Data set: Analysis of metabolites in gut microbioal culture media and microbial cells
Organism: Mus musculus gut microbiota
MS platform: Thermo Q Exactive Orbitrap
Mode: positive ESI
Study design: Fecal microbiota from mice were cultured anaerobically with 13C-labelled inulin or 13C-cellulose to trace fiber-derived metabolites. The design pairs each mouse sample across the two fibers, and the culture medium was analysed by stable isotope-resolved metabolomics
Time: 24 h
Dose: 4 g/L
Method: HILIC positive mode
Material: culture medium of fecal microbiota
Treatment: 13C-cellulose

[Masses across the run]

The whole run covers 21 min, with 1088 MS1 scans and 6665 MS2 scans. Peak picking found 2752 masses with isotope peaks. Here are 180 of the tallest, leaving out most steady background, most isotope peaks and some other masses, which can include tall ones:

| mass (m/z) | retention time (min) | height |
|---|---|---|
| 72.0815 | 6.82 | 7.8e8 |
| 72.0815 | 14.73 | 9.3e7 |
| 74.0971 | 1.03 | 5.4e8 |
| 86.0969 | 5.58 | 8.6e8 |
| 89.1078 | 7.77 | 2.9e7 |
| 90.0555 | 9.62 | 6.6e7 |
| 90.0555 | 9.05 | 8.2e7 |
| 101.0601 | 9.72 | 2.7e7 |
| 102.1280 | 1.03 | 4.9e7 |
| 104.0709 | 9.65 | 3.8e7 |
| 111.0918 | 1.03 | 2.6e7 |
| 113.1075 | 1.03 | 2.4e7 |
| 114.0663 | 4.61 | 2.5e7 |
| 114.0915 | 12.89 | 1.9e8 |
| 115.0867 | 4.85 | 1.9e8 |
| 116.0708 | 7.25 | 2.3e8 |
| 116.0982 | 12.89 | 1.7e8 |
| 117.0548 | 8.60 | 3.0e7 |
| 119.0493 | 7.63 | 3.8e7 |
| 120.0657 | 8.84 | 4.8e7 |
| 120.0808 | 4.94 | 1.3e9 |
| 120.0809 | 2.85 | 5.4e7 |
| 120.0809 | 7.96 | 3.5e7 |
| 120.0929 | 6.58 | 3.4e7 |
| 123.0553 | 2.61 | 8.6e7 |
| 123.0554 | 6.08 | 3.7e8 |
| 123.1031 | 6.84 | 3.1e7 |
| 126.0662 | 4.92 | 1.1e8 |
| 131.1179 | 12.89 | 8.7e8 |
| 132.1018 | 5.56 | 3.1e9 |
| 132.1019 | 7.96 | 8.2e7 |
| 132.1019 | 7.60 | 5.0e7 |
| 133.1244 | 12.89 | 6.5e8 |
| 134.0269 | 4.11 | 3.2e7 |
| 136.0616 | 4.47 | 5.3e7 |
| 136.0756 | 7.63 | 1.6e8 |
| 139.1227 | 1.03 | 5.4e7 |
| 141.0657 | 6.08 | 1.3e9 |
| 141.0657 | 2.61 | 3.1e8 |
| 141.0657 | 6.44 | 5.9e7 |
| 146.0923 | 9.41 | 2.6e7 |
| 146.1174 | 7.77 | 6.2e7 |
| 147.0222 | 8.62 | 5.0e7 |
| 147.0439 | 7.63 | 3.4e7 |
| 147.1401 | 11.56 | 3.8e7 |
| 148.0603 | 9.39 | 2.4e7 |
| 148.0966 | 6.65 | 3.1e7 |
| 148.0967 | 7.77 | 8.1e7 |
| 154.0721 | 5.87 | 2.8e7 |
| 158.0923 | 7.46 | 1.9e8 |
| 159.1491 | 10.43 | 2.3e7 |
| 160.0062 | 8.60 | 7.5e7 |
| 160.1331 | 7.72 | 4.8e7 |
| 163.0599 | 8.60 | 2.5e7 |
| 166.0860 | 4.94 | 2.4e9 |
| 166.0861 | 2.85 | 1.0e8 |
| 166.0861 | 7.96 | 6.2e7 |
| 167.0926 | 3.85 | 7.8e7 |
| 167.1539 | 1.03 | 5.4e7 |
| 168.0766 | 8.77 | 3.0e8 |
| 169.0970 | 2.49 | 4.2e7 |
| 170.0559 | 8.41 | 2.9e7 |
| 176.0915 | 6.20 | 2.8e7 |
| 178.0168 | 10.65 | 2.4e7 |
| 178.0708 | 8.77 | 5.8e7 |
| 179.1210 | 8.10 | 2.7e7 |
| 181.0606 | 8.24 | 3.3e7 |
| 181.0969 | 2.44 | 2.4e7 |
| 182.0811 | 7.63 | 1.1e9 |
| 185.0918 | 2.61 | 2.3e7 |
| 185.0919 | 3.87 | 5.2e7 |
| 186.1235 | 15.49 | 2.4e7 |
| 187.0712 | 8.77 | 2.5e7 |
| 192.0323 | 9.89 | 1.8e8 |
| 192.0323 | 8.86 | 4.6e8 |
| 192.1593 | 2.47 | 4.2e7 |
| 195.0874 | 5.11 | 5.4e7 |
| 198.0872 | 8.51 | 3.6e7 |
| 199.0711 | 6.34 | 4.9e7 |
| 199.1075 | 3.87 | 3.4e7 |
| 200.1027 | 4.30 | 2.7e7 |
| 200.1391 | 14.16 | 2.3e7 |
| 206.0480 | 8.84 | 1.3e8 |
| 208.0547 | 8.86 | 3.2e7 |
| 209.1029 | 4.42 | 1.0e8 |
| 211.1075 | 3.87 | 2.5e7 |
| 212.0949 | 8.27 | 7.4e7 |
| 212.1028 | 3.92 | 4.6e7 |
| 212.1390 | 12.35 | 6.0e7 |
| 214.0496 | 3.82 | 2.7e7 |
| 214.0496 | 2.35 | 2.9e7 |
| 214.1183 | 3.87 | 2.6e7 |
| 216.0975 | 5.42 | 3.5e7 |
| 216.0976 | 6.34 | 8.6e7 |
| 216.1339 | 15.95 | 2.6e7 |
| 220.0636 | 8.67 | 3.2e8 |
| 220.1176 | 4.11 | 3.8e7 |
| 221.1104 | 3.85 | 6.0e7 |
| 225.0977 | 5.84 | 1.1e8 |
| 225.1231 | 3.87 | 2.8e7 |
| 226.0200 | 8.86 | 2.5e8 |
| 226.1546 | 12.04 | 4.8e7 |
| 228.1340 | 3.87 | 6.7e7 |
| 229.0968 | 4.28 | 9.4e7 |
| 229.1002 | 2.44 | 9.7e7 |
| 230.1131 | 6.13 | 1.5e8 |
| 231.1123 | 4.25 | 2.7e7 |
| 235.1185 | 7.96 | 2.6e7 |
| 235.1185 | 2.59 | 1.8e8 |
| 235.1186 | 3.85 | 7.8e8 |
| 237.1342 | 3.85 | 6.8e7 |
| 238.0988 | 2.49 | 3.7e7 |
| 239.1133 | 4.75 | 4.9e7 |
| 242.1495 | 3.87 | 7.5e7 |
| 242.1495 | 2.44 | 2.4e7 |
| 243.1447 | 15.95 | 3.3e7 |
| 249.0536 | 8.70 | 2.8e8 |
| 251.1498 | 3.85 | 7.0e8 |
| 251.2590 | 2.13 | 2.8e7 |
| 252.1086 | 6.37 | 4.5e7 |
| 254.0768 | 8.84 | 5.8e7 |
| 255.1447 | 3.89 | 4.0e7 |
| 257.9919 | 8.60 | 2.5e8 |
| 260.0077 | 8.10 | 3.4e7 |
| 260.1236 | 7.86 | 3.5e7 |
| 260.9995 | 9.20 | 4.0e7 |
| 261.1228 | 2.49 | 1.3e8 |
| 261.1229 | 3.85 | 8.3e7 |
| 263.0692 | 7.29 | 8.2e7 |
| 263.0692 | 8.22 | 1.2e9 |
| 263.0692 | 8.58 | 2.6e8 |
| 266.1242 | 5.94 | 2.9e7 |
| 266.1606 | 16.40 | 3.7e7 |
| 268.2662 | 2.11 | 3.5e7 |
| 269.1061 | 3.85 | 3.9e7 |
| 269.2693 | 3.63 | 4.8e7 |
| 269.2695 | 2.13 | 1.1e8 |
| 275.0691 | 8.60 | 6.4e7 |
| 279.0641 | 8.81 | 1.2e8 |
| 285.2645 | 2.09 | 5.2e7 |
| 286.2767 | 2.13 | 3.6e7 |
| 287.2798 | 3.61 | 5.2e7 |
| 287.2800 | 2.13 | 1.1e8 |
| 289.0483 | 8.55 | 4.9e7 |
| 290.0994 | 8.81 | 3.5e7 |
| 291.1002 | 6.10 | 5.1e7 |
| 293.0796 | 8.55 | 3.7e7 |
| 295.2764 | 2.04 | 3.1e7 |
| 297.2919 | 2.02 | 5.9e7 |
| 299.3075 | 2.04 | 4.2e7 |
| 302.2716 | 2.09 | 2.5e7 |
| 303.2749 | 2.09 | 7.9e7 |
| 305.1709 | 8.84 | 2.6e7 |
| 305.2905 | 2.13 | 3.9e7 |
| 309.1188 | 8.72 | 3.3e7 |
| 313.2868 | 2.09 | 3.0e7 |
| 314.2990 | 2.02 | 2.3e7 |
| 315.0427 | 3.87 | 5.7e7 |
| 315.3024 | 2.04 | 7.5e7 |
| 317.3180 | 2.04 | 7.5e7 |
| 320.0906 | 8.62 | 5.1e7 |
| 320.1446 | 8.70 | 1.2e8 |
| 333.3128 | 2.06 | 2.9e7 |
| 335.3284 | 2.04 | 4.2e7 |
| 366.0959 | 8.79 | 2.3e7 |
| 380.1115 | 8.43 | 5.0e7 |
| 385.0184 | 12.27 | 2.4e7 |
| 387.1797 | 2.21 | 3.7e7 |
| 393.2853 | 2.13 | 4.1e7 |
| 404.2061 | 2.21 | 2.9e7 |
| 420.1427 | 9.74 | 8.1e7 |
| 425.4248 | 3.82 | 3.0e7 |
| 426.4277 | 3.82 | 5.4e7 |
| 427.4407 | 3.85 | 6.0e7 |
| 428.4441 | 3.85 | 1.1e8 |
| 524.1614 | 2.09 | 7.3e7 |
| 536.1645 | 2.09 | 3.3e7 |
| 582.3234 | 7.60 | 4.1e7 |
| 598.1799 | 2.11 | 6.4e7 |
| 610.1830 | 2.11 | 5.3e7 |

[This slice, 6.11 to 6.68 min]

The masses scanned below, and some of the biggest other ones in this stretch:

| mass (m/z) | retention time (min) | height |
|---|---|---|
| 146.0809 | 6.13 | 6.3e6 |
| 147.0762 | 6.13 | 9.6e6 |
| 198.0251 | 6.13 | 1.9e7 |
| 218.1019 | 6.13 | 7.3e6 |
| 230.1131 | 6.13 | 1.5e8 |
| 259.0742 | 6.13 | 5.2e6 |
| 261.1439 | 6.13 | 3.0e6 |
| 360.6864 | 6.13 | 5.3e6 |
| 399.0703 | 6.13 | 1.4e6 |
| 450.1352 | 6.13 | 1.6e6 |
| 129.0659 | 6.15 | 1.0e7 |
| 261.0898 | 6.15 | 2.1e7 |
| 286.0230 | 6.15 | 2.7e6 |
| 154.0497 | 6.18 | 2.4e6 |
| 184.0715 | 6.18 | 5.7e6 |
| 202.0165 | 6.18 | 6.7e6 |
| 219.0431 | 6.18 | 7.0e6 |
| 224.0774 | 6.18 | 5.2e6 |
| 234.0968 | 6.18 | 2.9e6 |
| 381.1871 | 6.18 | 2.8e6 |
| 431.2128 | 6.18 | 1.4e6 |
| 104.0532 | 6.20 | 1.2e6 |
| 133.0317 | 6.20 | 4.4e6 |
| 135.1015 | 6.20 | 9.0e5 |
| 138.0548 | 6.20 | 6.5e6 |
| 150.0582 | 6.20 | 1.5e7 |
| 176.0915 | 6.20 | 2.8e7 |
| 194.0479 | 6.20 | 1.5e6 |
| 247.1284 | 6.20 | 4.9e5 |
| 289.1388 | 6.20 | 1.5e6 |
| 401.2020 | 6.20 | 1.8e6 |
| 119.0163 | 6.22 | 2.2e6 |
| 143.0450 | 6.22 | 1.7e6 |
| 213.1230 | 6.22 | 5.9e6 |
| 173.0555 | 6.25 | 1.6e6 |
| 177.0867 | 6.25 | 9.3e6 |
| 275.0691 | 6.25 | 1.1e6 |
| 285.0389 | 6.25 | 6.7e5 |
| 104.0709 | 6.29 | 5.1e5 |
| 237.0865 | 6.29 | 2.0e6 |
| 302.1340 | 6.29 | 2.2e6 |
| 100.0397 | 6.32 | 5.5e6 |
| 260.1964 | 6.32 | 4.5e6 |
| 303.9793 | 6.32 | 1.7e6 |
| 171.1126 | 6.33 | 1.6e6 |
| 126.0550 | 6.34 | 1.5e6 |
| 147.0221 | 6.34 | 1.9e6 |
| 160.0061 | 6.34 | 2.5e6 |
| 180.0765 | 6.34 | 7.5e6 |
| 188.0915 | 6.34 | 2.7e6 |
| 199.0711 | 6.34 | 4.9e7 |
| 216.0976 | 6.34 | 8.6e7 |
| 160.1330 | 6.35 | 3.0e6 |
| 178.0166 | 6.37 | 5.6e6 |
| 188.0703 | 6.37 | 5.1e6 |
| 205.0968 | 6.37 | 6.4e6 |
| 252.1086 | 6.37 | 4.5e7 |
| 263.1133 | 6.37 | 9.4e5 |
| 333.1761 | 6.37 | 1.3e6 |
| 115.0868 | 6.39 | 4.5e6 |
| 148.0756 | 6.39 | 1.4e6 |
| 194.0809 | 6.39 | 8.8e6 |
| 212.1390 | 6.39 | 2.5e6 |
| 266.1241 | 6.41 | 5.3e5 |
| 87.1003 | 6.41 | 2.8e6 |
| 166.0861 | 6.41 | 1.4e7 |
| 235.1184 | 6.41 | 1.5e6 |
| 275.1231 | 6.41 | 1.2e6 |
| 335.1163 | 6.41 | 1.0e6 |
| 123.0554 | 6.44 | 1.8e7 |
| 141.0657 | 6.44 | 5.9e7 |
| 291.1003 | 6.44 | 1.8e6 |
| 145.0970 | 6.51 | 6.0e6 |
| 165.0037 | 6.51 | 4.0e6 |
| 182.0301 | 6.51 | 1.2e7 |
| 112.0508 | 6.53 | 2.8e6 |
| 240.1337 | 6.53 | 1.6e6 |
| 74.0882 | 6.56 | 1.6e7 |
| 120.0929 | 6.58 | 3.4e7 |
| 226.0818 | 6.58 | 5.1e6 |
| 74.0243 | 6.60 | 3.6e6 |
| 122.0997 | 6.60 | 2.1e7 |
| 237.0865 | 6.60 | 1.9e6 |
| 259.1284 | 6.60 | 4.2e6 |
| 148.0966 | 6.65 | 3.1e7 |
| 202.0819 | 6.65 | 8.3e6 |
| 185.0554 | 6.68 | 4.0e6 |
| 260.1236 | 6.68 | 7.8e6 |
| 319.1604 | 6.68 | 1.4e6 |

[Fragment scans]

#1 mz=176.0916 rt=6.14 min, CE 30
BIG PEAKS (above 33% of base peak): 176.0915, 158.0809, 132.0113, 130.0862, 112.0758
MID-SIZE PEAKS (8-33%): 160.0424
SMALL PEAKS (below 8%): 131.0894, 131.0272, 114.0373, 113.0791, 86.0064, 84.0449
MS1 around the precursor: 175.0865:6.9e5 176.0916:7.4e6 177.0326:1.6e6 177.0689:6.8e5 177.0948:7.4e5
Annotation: C7H14NO4+; most likely C7H13NO4 as [M+H]+. No structure assigned. Class: Carboxylic acids and derivatives.
Peaks:
84.0449 C4H6NO+ loss of C3H8O3
112.0758 C6H10NO+ loss of CH2O2 + H2O
130.0862 C6H12NO2+ loss of CH2O2
158.0809 C7H12NO3+ loss of H2O
176.0915 C7H14NO4+ (precursor)
Chance of each structure for C7H13NO4 [M+H]+:
2-(ethylamino)pentanedioic acid, CCNC(CCC(=O)O)C(=O)O 17%
none of these 83%

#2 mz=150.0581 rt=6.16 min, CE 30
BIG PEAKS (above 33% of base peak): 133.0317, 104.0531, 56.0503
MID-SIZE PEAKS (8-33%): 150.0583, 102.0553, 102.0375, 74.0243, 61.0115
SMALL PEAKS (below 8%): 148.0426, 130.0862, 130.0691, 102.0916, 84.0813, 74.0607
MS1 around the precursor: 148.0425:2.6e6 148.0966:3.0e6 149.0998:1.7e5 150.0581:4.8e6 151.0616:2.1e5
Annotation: [M+H]+, C5H11NO2S, CSCCC(N)C(=O)O, Methionine [level 2].
Peaks:
56.0503 C3H6N+ loss of C2H6O2S
61.0115 C2H5S+ loss of C3H7NO2
74.0243 C2H4NO2+ loss of C3H8S
74.0607 C3H8NO+ loss of C2H4OS
102.0553 C4H8NO2+ loss of CH4S
104.0531 C4H10NS+ loss of CH2O2
133.0317 C5H9O2S+ loss of NH3
150.0583 C5H12NO2S+ (precursor)

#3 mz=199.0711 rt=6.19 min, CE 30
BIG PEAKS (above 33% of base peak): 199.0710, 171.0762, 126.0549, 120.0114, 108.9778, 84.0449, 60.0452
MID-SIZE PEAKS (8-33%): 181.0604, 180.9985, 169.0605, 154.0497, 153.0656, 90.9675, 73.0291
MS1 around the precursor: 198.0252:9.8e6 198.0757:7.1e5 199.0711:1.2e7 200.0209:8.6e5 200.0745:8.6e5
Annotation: The ion is C8H11N2O4+.
Peaks:
60.0452 C2H6NO+
73.0291 C3H5O2+
84.0449 C4H6NO+
126.0549 C6H8NO2+ loss of C2H3NO2
153.0656 C7H9N2O2+ loss of CH2O2
154.0497 C7H8NO3+ loss of CH3NO
169.0605 C7H9N2O3+ loss of CH2O
171.0762 C7H11N2O3+ loss of CO
181.0604 C8H9N2O3+ loss of H2O
199.0710 C8H11N2O4+ (precursor)
Chance of each structure for C8H10N2O4 [M+H]+:
O=C1CC2C(=O)NC(CO)C(=O)N2C1 (in silico) 8%
O=C1NC(CO)C(=O)N2C(=O)CCC12 (in silico) 4%
none of these 88%

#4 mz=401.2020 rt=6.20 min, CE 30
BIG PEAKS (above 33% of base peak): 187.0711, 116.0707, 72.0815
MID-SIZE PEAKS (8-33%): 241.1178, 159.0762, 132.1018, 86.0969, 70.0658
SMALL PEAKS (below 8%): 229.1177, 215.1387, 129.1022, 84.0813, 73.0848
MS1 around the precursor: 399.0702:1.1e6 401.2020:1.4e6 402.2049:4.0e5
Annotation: C17H29N4O7+; most likely C17H28N4O7 as [M+H]+. No structure assigned.
Peaks:
70.0658 C4H8N+
72.0815 C4H10N+
84.0813 C5H10N+
86.0969 C5H12N+
116.0707 C5H10NO2+
129.1022 C6H13N2O+
132.1018 C6H14NO2+
159.0762 C6H11N2O3+
187.0711 C7H11N2O4+
215.1387 C10H19N2O3+
229.1177 C10H17N2O4+
241.1178 C11H17N2O4+

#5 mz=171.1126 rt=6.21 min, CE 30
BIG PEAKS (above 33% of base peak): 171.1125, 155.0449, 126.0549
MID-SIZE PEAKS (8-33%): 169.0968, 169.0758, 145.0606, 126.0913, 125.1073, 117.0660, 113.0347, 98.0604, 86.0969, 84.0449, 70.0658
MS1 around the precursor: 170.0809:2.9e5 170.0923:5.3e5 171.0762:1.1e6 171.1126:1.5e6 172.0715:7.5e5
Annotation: The ion is C8H15N2O2+.
Peaks:
70.0658 C4H8N+
84.0449 C4H6NO+ loss of C4H9NO
86.0969 C5H12N+ loss of C3H3NO2
98.0604 C5H8NO+ loss of C3H7NO
113.0347 C4H5N2O2+ loss of C4H10
117.0660 C4H9N2O2+ loss of C4H6
125.1073 C7H13N2+ loss of CH2O2
126.0549 C6H8NO2+ loss of C2H7N
126.0913 C7H12NO+ loss of CH3NO
171.1125 C8H15N2O2+ (precursor)

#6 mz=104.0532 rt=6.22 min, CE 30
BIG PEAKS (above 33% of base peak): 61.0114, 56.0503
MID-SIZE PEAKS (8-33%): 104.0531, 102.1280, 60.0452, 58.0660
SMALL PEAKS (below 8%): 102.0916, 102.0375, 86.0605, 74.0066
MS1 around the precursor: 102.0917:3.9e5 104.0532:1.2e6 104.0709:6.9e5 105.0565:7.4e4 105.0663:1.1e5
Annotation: Comes out with scan 2, which has this ion among its fragments, so it may be a piece formed before the scan. Without that clue: The ion is C4H10NS+. Possibly formed in the source.
Peaks:
56.0503 C3H6N+ loss of CH4S
58.0660 C3H8N+ loss of CH2S
61.0114 C2H5S+ loss of C2H5N
74.0066 C2H4NS+ loss of C2H6
104.0531 C4H10NS+ (precursor)

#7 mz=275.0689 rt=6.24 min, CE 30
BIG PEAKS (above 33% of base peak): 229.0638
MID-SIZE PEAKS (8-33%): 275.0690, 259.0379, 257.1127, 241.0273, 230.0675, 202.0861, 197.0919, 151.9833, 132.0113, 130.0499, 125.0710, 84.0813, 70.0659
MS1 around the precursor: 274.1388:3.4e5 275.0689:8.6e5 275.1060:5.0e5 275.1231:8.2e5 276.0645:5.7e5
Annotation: Losses from the precursor: CH2O2 to 229.0638. Formula candidates: C10H15N2O5S+ 0.78. Top candidate: [M+H]+ of C10H14N2O5S. Under C10H15N2O5S+: assigned product ions: 259.0379 C9H11N2O5S+, 241.0273 C9H9N2O4S+, 229.0638 C9H13N2O3S+, 197.0919 C9H13N2O3+, 132.0113 C4H6NO2S+, 130.0499 C5H8NO3+, 125.0710 C6H9N2O+, 84.0813 C5H10N+, 70.0659 C4H8N+. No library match. The spectrum may be mixed.

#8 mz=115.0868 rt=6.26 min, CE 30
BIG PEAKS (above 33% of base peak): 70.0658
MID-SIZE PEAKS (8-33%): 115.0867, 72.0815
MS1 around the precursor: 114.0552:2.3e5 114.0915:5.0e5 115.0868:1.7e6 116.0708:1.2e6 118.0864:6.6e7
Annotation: C5H11N2O+; most likely C5H10N2O as [M+H]+. No structure assigned.
Peaks:
70.0658 C4H8N+ loss of CH3NO
72.0815 C4H10N+ loss of HNCO
115.0867 C5H11N2O+ (precursor)
Chance of each structure:
3-aminopiperidin-2-one, NC1CCCNC1=O as [M+H]+ 20%
prolinamide, NC(=O)C1CCCN1 as [M+H]+ 6%
Ornithine, NCCCC(N)C(=O)O as [M+H-H2O]+ 5%
none of these 69%

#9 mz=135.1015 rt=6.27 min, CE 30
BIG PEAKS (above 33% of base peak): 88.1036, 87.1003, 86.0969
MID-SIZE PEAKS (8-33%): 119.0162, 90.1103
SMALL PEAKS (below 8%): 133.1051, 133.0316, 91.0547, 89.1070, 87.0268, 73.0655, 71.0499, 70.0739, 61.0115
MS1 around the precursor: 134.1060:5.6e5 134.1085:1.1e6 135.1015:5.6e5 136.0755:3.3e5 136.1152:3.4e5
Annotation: Small ions: 86.0969 C5H12N+, 73.0655 C4H9O+. No formula scored well. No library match.

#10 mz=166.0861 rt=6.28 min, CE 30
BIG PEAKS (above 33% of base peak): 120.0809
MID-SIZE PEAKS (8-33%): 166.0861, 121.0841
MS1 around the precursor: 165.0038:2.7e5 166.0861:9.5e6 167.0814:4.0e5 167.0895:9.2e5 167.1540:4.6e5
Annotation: [M+H]+, C9H11NO2, NC(Cc1ccccc1)C(=O)O, Phenylalanine [level 2].
Peaks:
120.0809 C8H10N+ loss of CH2O2
166.0861 C9H12NO2+ (precursor)

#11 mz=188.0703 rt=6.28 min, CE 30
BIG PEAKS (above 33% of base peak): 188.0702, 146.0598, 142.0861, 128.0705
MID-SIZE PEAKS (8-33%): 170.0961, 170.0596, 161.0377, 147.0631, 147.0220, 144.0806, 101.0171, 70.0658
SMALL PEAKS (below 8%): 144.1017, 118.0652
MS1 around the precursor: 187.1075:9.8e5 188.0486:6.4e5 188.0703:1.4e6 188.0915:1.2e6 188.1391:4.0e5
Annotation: The ion is C11H10NO2+. The spectrum may be mixed.

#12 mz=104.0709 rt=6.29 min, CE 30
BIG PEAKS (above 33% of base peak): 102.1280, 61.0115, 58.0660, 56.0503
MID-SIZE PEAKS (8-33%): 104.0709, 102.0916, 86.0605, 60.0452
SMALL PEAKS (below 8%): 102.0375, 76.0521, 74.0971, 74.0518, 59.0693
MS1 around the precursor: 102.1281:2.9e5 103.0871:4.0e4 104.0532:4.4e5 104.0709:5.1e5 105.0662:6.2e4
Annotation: The ion is C4H10NO2+.
Peaks:
56.0503 C3H6N+ loss of CH4O2
58.0660 C3H8N+ loss of CH2O2
60.0452 C2H6NO+ loss of C2H4O
86.0605 C4H8NO+ loss of H2O
104.0709 C4H10NO2+ (precursor)

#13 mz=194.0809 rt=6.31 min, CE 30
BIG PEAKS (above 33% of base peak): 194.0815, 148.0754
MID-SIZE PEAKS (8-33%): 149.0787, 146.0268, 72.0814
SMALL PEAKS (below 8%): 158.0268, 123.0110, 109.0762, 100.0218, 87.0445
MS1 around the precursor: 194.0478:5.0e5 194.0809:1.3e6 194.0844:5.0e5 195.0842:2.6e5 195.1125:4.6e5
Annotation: C10H12NO3+; most likely C10H11NO3 as [M+H]+. No structure assigned.
Peaks:
87.0445 C4H7O2+
148.0754 C9H10NO+ loss of CH2O2
194.0815 C10H12NO3+ (precursor)

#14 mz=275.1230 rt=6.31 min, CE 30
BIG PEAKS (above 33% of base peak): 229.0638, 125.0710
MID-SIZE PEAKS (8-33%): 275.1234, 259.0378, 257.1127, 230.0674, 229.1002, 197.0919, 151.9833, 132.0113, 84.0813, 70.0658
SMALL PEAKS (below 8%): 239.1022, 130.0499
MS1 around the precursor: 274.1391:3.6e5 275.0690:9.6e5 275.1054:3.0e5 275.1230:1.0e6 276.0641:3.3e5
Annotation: Ion formula probably C11H19N2O6+. Another ion of the same compound would help confirm this. The spectrum may be mixed.

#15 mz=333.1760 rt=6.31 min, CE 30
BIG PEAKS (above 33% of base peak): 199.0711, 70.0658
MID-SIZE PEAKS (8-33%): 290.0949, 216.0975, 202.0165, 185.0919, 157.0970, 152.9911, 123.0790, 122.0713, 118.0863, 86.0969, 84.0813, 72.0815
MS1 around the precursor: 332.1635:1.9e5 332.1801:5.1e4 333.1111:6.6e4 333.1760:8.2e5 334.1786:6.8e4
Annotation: Small ions: 122.0713 C6H8N3+, 118.0863 C5H12NO2+, 86.0969 C5H12N+, 84.0813 C5H10N+, 72.0815 C4H10N+, 70.0658 C4H8N+. No formula scored well. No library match.

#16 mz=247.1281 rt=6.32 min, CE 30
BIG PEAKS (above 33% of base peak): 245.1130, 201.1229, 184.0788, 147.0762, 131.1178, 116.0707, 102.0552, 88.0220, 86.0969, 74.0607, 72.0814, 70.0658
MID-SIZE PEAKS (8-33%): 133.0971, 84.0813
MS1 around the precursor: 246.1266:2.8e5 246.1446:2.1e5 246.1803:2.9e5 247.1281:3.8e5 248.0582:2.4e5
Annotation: Ion formula probably C10H19N2O5+.
Peaks:
70.0658 C4H8N+
72.0814 C4H10N+
74.0607 C3H8NO+
84.0813 C5H10N+
86.0969 C5H12N+
102.0552 C4H8NO2+
116.0707 C5H10NO2+
131.1178 C6H15N2O+
133.0971 C5H13N2O2+
147.0762 C5H11N2O3+
201.1229 C9H17N2O3+ loss of CH2O2

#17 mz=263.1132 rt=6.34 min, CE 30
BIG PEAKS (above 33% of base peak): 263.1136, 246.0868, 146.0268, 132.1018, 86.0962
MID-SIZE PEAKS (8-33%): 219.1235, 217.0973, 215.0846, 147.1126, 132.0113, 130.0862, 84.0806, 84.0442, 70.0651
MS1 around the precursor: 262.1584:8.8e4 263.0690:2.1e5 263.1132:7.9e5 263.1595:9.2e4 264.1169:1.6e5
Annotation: Losses from the precursor: NH3 to 246.0868, CO2 to 219.1235. Small ions: 147.1126 C6H15N2O2+, 132.1018 C6H14NO2+, 130.0862 C6H12NO2+, 86.0962 C5H12N+, 84.0806 C5H10N+, 84.0442 C4H6NO+, 70.0651 C4H8N+. No formula scored well. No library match.

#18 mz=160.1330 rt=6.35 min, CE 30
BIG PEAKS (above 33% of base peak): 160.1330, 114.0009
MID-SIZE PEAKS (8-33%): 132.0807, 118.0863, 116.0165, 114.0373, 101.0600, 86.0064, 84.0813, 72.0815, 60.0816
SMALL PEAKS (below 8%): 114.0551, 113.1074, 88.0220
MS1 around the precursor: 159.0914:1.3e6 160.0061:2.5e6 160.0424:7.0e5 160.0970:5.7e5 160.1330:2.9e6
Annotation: Ion formula probably C8H18NO2+. A better scan would help confirm this. The spectrum may be mixed.

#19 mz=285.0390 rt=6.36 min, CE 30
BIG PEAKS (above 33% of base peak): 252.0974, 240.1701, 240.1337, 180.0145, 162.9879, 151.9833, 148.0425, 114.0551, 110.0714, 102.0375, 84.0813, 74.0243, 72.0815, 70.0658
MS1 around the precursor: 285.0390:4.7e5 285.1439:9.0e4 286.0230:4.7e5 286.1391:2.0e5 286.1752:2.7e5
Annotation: Small ions: 114.0551 C5H8NO2+, 110.0714 C5H8N3+, 84.0813 C5H10N+, 74.0243 C2H4NO2+, 72.0815 C4H10N+, 70.0658 C4H8N+. No formula scored well. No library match.

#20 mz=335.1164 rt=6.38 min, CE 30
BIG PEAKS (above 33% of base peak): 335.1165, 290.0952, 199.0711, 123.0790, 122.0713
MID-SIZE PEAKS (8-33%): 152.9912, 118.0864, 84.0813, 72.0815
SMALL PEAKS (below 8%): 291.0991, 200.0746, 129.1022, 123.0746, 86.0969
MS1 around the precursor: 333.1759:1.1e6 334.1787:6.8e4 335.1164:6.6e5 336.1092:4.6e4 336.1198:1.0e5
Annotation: Losses from the precursor: CH3NO to 290.0952. Small ions: 129.1022 C6H13N2O+, 122.0713 C6H8N3+, 118.0864 C5H12NO2+, 86.0969 C5H12N+, 84.0813 C5H10N+, 72.0815 C4H10N+. No formula scored well. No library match.

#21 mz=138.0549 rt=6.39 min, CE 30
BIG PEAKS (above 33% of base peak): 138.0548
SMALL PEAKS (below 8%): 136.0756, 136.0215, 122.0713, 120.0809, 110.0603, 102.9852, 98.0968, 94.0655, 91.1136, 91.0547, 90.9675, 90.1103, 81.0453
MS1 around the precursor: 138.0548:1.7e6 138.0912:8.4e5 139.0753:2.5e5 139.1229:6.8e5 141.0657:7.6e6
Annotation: Ion formula probably C7H8NO2+.

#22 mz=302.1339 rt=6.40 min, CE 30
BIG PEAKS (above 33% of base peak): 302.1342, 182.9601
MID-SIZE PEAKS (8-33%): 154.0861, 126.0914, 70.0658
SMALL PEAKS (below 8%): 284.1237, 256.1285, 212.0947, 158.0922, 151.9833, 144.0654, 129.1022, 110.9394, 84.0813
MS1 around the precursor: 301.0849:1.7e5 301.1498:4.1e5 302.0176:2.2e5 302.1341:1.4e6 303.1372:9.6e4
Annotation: Ion formula probably C12H20N3O6+. A better scan would help confirm this.

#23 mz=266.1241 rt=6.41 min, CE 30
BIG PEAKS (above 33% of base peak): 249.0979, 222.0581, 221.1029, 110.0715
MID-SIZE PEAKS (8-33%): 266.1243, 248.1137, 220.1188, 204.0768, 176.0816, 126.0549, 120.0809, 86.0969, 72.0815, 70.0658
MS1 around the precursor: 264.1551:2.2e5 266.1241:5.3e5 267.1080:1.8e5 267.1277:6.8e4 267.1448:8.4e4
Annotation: C11H16N5O3+; most likely C11H15N5O3 as [M+H]+. No structure assigned.
Peaks:
70.0658 C4H8N+
72.0815 C4H10N+
86.0969 C5H12N+
110.0715 C5H8N3+
120.0809 C8H10N+
126.0549 C6H8NO2+
176.0816 C9H10N3O+ loss of C2H6N2O2
204.0768 C10H10N3O2+ loss of CH6N2O
220.1188 C10H14N5O+ loss of CH2O2
221.1029 C10H13N4O2+ loss of CH3NO
248.1137 C11H14N5O2+ loss of H2O
249.0979 C11H13N4O3+ loss of NH3
266.1243 C11H16N5O3+ (precursor)
Chance of each structure:
NC(=O)CCC1NC(=O)C(Cc2cnc[nH]2)NC1=O as [M+H]+ (in silico) 19%
glutaminylhistidine, NC(=O)CCC(N)C(=O)NC(Cc1cnc[nH]1)C(=O)O as [M+H-H2O]+ 4%
none of these 77%

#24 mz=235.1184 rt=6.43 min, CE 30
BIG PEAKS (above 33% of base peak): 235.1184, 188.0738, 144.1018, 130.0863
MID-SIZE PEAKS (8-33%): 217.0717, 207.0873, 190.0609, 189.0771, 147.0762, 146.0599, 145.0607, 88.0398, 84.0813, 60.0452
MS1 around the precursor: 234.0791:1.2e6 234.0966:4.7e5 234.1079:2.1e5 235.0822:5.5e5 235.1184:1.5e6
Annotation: Losses from the precursor: C2H4 to 207.0873, C2H7N to 190.0609. Small ions: 144.1018 C7H14NO2+, 130.0863 C6H12NO2+, 88.0398 C3H6NO2+, 84.0813 C5H10N+. No formula scored well. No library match.

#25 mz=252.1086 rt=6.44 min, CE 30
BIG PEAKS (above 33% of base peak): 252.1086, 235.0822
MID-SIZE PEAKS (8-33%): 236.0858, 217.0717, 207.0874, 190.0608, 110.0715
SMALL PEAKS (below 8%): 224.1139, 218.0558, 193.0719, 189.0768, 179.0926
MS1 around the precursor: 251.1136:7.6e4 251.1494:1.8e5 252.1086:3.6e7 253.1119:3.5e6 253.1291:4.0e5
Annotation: C10H14N5O3+; most likely C10H13N5O3 as [M+H]+. No structure assigned.
Peaks:
110.0715 C5H8N3+
179.0926 C8H11N4O+ loss of C2H3NO2
189.0768 C9H9N4O+ loss of CH5NO2
190.0608 C9H8N3O2+ loss of CH6N2O
193.0719 C8H9N4O2+ loss of C2H5NO
207.0874 C9H11N4O2+ loss of CH3NO
217.0717 C10H9N4O2+ loss of H2O + NH3
224.1139 C9H14N5O2+ loss of CO
235.0822 C10H11N4O3+ loss of NH3
252.1086 C10H14N5O3+ (precursor)
Chance of each structure:
NC(=O)CC1NC(=O)C(Cc2cnc[nH]2)NC1=O as [M+H]+ (in silico) 20%
Asparaginyl-Histidine, NC(=O)CC(N)C(=O)NC(Cc1c[nH]cn1)C(=O)O as [M+H-H2O]+ 4%
none of these 76%

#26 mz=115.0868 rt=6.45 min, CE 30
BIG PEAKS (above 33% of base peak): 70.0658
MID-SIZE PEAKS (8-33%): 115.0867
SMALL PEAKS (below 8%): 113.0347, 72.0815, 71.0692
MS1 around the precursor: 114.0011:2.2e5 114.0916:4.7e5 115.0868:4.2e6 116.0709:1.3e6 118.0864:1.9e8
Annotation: C5H11N2O+; most likely C5H10N2O as [M+H]+. No structure assigned.
Peaks:
70.0658 C4H8N+ loss of CH3NO
72.0815 C4H10N+ loss of HNCO
115.0867 C5H11N2O+ (precursor)
Chance of each structure:
3-aminopiperidin-2-one, NC1CCCNC1=O as [M+H]+ 12%
Ornithine, NCCCC(N)C(=O)O as [M+H-H2O]+ 12%
prolinamide, NC(=O)C1CCCN1 as [M+H]+ 11%
none of these 65%

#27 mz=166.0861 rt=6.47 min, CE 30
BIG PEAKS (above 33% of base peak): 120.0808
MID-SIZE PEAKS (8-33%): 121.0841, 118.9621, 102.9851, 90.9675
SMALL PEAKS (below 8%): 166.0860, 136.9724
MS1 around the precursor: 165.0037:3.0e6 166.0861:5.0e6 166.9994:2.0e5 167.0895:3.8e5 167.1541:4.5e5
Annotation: The ion is C9H12NO2+.
Peaks:
120.0808 C8H10N+ loss of CH2O2
166.0860 C9H12NO2+ (precursor)

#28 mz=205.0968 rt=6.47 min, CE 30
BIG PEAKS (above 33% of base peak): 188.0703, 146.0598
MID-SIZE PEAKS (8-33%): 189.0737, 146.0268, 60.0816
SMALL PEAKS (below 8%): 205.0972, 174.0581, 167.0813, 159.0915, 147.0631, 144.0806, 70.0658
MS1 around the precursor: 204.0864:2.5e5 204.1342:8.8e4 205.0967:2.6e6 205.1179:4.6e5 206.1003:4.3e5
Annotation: [M+H]+ of C11H12N2O2, probably Tryptophan, NC(Cc1c[nH]c2ccccc12)C(=O)O. Class: Indoles and derivatives.
Peaks:
70.0658 C4H8N+
144.0806 C10H10N+ loss of CH3NO2
146.0598 C9H8NO+ loss of C2H5NO
159.0915 C10H11N2+ tryptophan immonium
167.0813 C8H11N2O2+ loss of C3H2
188.0703 C11H10NO2+ loss of NH3
205.0972 C11H13N2O2+ (precursor)
Chance of each structure for C11H12N2O2 [M+H]+:
Tryptophan, NC(Cc1c[nH]c2ccccc12)C(=O)O 80%
none of these 20%

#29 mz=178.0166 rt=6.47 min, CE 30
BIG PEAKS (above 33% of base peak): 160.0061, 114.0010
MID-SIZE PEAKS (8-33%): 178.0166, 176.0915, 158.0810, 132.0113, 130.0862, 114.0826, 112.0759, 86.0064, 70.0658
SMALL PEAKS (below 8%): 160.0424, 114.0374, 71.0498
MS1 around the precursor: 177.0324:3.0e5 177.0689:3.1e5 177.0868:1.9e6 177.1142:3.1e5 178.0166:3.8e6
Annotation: C5H8NO4S+; most likely C5H7NO4S as [M+H]+. No structure assigned.
Peaks:
70.0658 C4H8N+
71.0498 C4H7O+
86.0064 C3H4NS+ loss of C2H4O4
114.0010 C4H4NOS+ loss of CH2O2 + H2O
132.0113 C4H6NO2S+ loss of CH2O2
160.0061 C5H6NO3S+ loss of H2O
178.0166 C5H8NO4S+ (precursor)
Chance of each structure for C5H7NO4S [M+H]+:
Tidiacic, O=C(O)C1CSC(C(=O)O)N1 19%
O=C(O)CCC(N=S)C(=O)O (in silico) 4%
2-(oxaldehydoylamino)-3-sulfanylpropanoic acid, O=CC(=O)NC(CS)C(=O)O 3%
none of these 74%

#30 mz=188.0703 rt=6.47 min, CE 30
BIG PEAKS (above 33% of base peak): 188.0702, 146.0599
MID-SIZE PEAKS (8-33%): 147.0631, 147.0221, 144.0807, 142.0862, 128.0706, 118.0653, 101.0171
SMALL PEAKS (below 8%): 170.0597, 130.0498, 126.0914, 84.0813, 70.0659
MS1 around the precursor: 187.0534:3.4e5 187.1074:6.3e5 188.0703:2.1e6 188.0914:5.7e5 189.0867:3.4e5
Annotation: Elutes with scan 28, and together they fit one molecule, C11H12N2O2, as [M+H]+ there and [M+H-NH3]+ here. So this ion is probably C11H10NO2+.
Peaks:
118.0653 C8H8N+ loss of C3H2O2
144.0807 C10H10N+ loss of CO2
146.0599 C9H8NO+ loss of C2H2O
170.0597 C11H8NO+ loss of H2O
188.0702 C11H10NO2+ (precursor)

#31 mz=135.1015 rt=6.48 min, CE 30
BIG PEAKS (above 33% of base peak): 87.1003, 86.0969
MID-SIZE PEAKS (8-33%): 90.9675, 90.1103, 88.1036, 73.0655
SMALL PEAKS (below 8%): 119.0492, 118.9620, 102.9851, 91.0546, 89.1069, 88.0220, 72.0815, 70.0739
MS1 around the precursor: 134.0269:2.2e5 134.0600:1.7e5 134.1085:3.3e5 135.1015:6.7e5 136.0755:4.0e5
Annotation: Small ions: 86.0969 C5H12N+, 73.0655 C4H9O+. No formula scored well. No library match.

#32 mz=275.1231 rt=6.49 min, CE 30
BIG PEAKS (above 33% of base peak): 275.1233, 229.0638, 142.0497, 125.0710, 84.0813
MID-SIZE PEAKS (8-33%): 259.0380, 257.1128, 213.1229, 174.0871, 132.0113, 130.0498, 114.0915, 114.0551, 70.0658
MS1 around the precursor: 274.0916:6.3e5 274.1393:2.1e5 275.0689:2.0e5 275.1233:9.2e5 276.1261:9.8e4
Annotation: Ion formula probably C11H19N2O6+. Another ion of the same compound would help confirm this.
Peaks:
70.0658 C4H8N+
84.0813 C5H10N+
114.0551 C5H8NO2+
114.0915 C6H12NO+
125.0710 C6H9N2O+
130.0498 C5H8NO3+
142.0497 C6H8NO3+
213.1229 C10H17N2O3+ loss of CH2O3
257.1128 C11H17N2O5+ loss of H2O
275.1233 C11H19N2O6+ (precursor)

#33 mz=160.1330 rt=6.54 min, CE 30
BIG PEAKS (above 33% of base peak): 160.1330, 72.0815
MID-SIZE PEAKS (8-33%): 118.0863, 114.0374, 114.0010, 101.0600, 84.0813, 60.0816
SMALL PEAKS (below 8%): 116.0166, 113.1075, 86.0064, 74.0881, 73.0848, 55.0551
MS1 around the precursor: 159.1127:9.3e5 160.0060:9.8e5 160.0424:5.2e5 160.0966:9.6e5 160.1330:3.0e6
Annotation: The ion is C8H18NO2+.
Peaks:
55.0551 C4H7+
60.0816 C3H10N+
72.0815 C4H10N+ loss of C4H8O2
84.0813 C5H10N+ loss of C3H8O2
101.0600 C5H9O2+ loss of C3H9N
118.0863 C5H12NO2+ loss of C3H6
160.1330 C8H18NO2+ (precursor)

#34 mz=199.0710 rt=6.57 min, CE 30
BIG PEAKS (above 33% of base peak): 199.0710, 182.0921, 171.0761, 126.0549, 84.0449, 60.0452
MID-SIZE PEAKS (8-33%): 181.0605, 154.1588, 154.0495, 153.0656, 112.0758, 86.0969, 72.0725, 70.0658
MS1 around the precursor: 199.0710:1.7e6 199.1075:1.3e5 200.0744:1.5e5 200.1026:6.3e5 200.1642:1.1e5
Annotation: The ion is C8H11N2O4+. Class: Carboxylic acids and derivatives.
Peaks:
60.0452 C2H6NO+
70.0658 C4H8N+
84.0449 C4H6NO+
112.0758 C6H10NO+ loss of C2HNO3
126.0549 C6H8NO2+ loss of C2H3NO2
153.0656 C7H9N2O2+ loss of CH2O2
154.0495 C7H8NO3+ loss of CH3NO
171.0761 C7H11N2O3+ loss of CO
181.0605 C8H9N2O3+ loss of H2O
199.0710 C8H11N2O4+ (precursor)
Chance of each structure for C8H10N2O4 [M+H]+:
O=C1CC2C(=O)NC(CO)C(=O)N2C1 (in silico) 8%
O=C1NC(CO)C(=O)N2C(=O)CCC12 (in silico) 4%
none of these 88%

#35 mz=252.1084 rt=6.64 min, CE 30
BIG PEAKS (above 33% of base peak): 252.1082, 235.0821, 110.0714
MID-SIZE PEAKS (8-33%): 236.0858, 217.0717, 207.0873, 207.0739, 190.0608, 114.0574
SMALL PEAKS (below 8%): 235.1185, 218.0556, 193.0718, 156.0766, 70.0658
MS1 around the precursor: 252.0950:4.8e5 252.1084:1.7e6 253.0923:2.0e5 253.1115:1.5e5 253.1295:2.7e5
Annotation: C10H14N5O3+; most likely C10H13N5O3 as [M+H]+. No structure assigned.
Peaks:
70.0658 C4H8N+
110.0714 C5H8N3+
156.0766 C6H10N3O2+ loss of C4H4N2O
190.0608 C9H8N3O2+ loss of CH6N2O
193.0718 C8H9N4O2+ loss of C2H5NO
207.0873 C9H11N4O2+ loss of CH3NO
217.0717 C10H9N4O2+ loss of H2O + NH3
235.0821 C10H11N4O3+ loss of NH3
252.1082 C10H14N5O3+ (precursor)
Chance of each structure:
NC(=O)CC1NC(=O)C(Cc2cnc[nH]2)NC1=O as [M+H]+ (in silico) 20%
Asparaginyl-Histidine, NC(=O)CC(N)C(=O)NC(Cc1c[nH]cn1)C(=O)O as [M+H-H2O]+ 4%
none of these 76%

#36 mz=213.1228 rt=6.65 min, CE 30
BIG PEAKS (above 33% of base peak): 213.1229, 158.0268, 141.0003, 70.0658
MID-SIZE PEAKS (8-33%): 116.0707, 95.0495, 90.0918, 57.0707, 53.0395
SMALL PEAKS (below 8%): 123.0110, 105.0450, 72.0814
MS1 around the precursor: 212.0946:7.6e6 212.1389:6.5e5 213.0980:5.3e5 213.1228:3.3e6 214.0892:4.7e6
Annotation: C10H17N2O3+; most likely C10H16N2O3 as [M+H]+. No structure assigned.

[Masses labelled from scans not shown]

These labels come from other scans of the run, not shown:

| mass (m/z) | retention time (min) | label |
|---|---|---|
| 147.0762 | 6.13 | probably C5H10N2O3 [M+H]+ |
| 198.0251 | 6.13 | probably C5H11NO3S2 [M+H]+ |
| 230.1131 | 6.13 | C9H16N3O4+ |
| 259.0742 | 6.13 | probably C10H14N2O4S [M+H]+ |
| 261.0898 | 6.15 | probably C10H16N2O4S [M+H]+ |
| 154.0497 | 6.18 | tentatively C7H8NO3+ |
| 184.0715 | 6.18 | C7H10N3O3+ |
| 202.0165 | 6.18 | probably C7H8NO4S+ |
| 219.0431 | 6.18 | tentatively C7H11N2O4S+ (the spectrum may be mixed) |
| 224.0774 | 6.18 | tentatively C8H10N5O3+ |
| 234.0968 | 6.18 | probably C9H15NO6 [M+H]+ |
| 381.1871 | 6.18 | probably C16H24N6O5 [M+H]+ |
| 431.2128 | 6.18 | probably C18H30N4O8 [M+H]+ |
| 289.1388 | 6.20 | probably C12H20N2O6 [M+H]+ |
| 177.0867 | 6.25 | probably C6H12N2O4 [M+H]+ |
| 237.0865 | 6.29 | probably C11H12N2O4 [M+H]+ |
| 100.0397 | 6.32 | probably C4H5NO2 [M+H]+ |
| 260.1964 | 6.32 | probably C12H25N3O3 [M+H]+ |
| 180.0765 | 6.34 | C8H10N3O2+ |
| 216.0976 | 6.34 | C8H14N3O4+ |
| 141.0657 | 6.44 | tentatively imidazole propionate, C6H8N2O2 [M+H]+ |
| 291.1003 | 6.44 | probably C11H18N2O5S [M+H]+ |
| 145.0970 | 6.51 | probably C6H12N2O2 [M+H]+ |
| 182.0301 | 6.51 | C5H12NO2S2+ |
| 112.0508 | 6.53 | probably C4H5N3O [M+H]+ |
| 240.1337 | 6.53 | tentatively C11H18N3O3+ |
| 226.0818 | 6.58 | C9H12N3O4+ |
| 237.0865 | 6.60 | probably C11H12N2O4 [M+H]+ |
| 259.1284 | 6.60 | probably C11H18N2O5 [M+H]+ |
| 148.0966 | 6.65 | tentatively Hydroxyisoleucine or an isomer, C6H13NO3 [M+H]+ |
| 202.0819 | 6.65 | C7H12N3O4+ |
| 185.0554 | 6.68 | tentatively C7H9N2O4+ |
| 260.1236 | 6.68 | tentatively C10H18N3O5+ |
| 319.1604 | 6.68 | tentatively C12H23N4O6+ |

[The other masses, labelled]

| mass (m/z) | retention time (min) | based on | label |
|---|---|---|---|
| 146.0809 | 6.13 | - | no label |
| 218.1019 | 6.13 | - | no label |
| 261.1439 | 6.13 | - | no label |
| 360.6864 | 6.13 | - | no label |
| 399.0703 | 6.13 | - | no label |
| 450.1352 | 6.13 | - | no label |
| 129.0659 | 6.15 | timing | probably [M+H-H2O]+ of the molecule that gives 147.0762 (C5H10N2O3) |
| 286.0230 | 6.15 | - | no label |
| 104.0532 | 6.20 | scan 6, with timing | C4H10NS+, probably an in-source fragment of the molecule that gives 150.0582 (putatively Methionine) |
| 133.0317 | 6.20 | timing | probably [M+H-NH3]+ of the molecule that gives 150.0582 (putatively Methionine) |
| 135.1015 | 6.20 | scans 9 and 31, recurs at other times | no label (perhaps background, or a peak's tail) |
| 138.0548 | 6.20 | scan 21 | tentatively C7H8NO2+ |
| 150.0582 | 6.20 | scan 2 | putatively Methionine, C5H11NO2S [M+H]+ |
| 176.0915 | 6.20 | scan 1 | probably C7H13NO4 [M+H]+ |
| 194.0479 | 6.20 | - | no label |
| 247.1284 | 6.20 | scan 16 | tentatively C10H19N2O5+ |
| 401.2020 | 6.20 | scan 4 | probably C17H28N4O7 [M+H]+ |
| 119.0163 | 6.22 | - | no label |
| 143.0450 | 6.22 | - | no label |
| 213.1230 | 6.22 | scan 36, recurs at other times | probably C10H16N2O3 [M+H]+ (perhaps background, or a peak's tail) |
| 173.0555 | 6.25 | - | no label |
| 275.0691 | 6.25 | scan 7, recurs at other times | no label (perhaps background, or a peak's tail) |
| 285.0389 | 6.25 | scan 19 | no label |
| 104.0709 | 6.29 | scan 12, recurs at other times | C4H10NO2+ (perhaps background, or a peak's tail) |
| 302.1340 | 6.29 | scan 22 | tentatively C12H20N3O6+ |
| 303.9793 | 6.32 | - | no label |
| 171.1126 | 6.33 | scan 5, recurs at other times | C8H15N2O2+ (perhaps background, or a peak's tail) |
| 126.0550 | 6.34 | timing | probably an in-source fragment of the molecule that gives 199.0711 (C8H11N2O4+) |
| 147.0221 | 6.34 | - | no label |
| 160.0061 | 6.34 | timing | probably [M+H-H2O]+ of the molecule that gives 178.0166 (C5H7NO4S) |
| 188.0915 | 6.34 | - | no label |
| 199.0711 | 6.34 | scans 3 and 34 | C8H11N2O4+ |
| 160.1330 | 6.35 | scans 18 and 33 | tentatively C8H18NO2+ (the spectrum may be mixed) |
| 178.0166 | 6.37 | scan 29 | probably C5H7NO4S [M+H]+ |
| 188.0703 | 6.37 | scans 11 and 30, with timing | probably [M+H-NH3]+ of the molecule that gives 205.0968 (likely Tryptophan) |
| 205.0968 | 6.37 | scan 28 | likely Tryptophan, C11H12N2O2 [M+H]+ |
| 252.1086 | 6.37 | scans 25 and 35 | probably C10H13N5O3 [M+H]+ |
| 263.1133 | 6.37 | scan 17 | no label |
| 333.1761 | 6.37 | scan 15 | no label |
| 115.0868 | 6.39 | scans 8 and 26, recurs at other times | probably C5H10N2O [M+H]+ (perhaps background, or a peak's tail) |
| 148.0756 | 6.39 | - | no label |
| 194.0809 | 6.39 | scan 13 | probably C10H11NO3 [M+H]+ |
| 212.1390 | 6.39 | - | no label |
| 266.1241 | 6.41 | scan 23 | probably C11H15N5O3 [M+H]+ |
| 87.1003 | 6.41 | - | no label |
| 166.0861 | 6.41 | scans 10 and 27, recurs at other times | putatively Phenylalanine, C9H11NO2 [M+H]+ (perhaps background, or a peak's tail) |
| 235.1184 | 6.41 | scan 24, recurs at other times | no label (perhaps background, or a peak's tail) |
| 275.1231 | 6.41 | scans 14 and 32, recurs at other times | tentatively C11H19N2O6+ (the spectrum may be mixed) (perhaps background, or a peak's tail) |
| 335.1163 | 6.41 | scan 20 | no label |
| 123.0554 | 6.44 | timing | probably [M+H-H2O]+ of the molecule that gives 141.0657 (tentatively imidazole propionate) |
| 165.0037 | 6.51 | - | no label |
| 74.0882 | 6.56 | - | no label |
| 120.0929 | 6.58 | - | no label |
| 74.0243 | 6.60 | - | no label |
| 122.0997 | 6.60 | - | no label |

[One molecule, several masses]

- At 6.13 min, 2 masses probably come from one molecule, C5H10N2O3: 147.0762 [M+H]+ and 129.0659 [M+H-H2O]+.
- At 6.20 min, 3 masses probably come from one molecule, putatively Methionine (C5H11NO2S): 150.0582 [M+H]+, 133.0317 [M+H-NH3]+ and 104.0532 fragment.
- At 6.37 min, 2 masses probably come from one molecule, likely Tryptophan (C11H12N2O2): 205.0968 [M+H]+ and 188.0703 [M+H-NH3]+.
- At 6.37 min, 2 masses probably come from one molecule, C5H7NO4S: 178.0166 [M+H]+ and 160.0061 [M+H-H2O]+.
- At 6.44 min, 2 masses probably come from one molecule, tentatively imidazole propionate (C6H8N2O2): 141.0657 [M+H]+ and 123.0554 [M+H-H2O]+.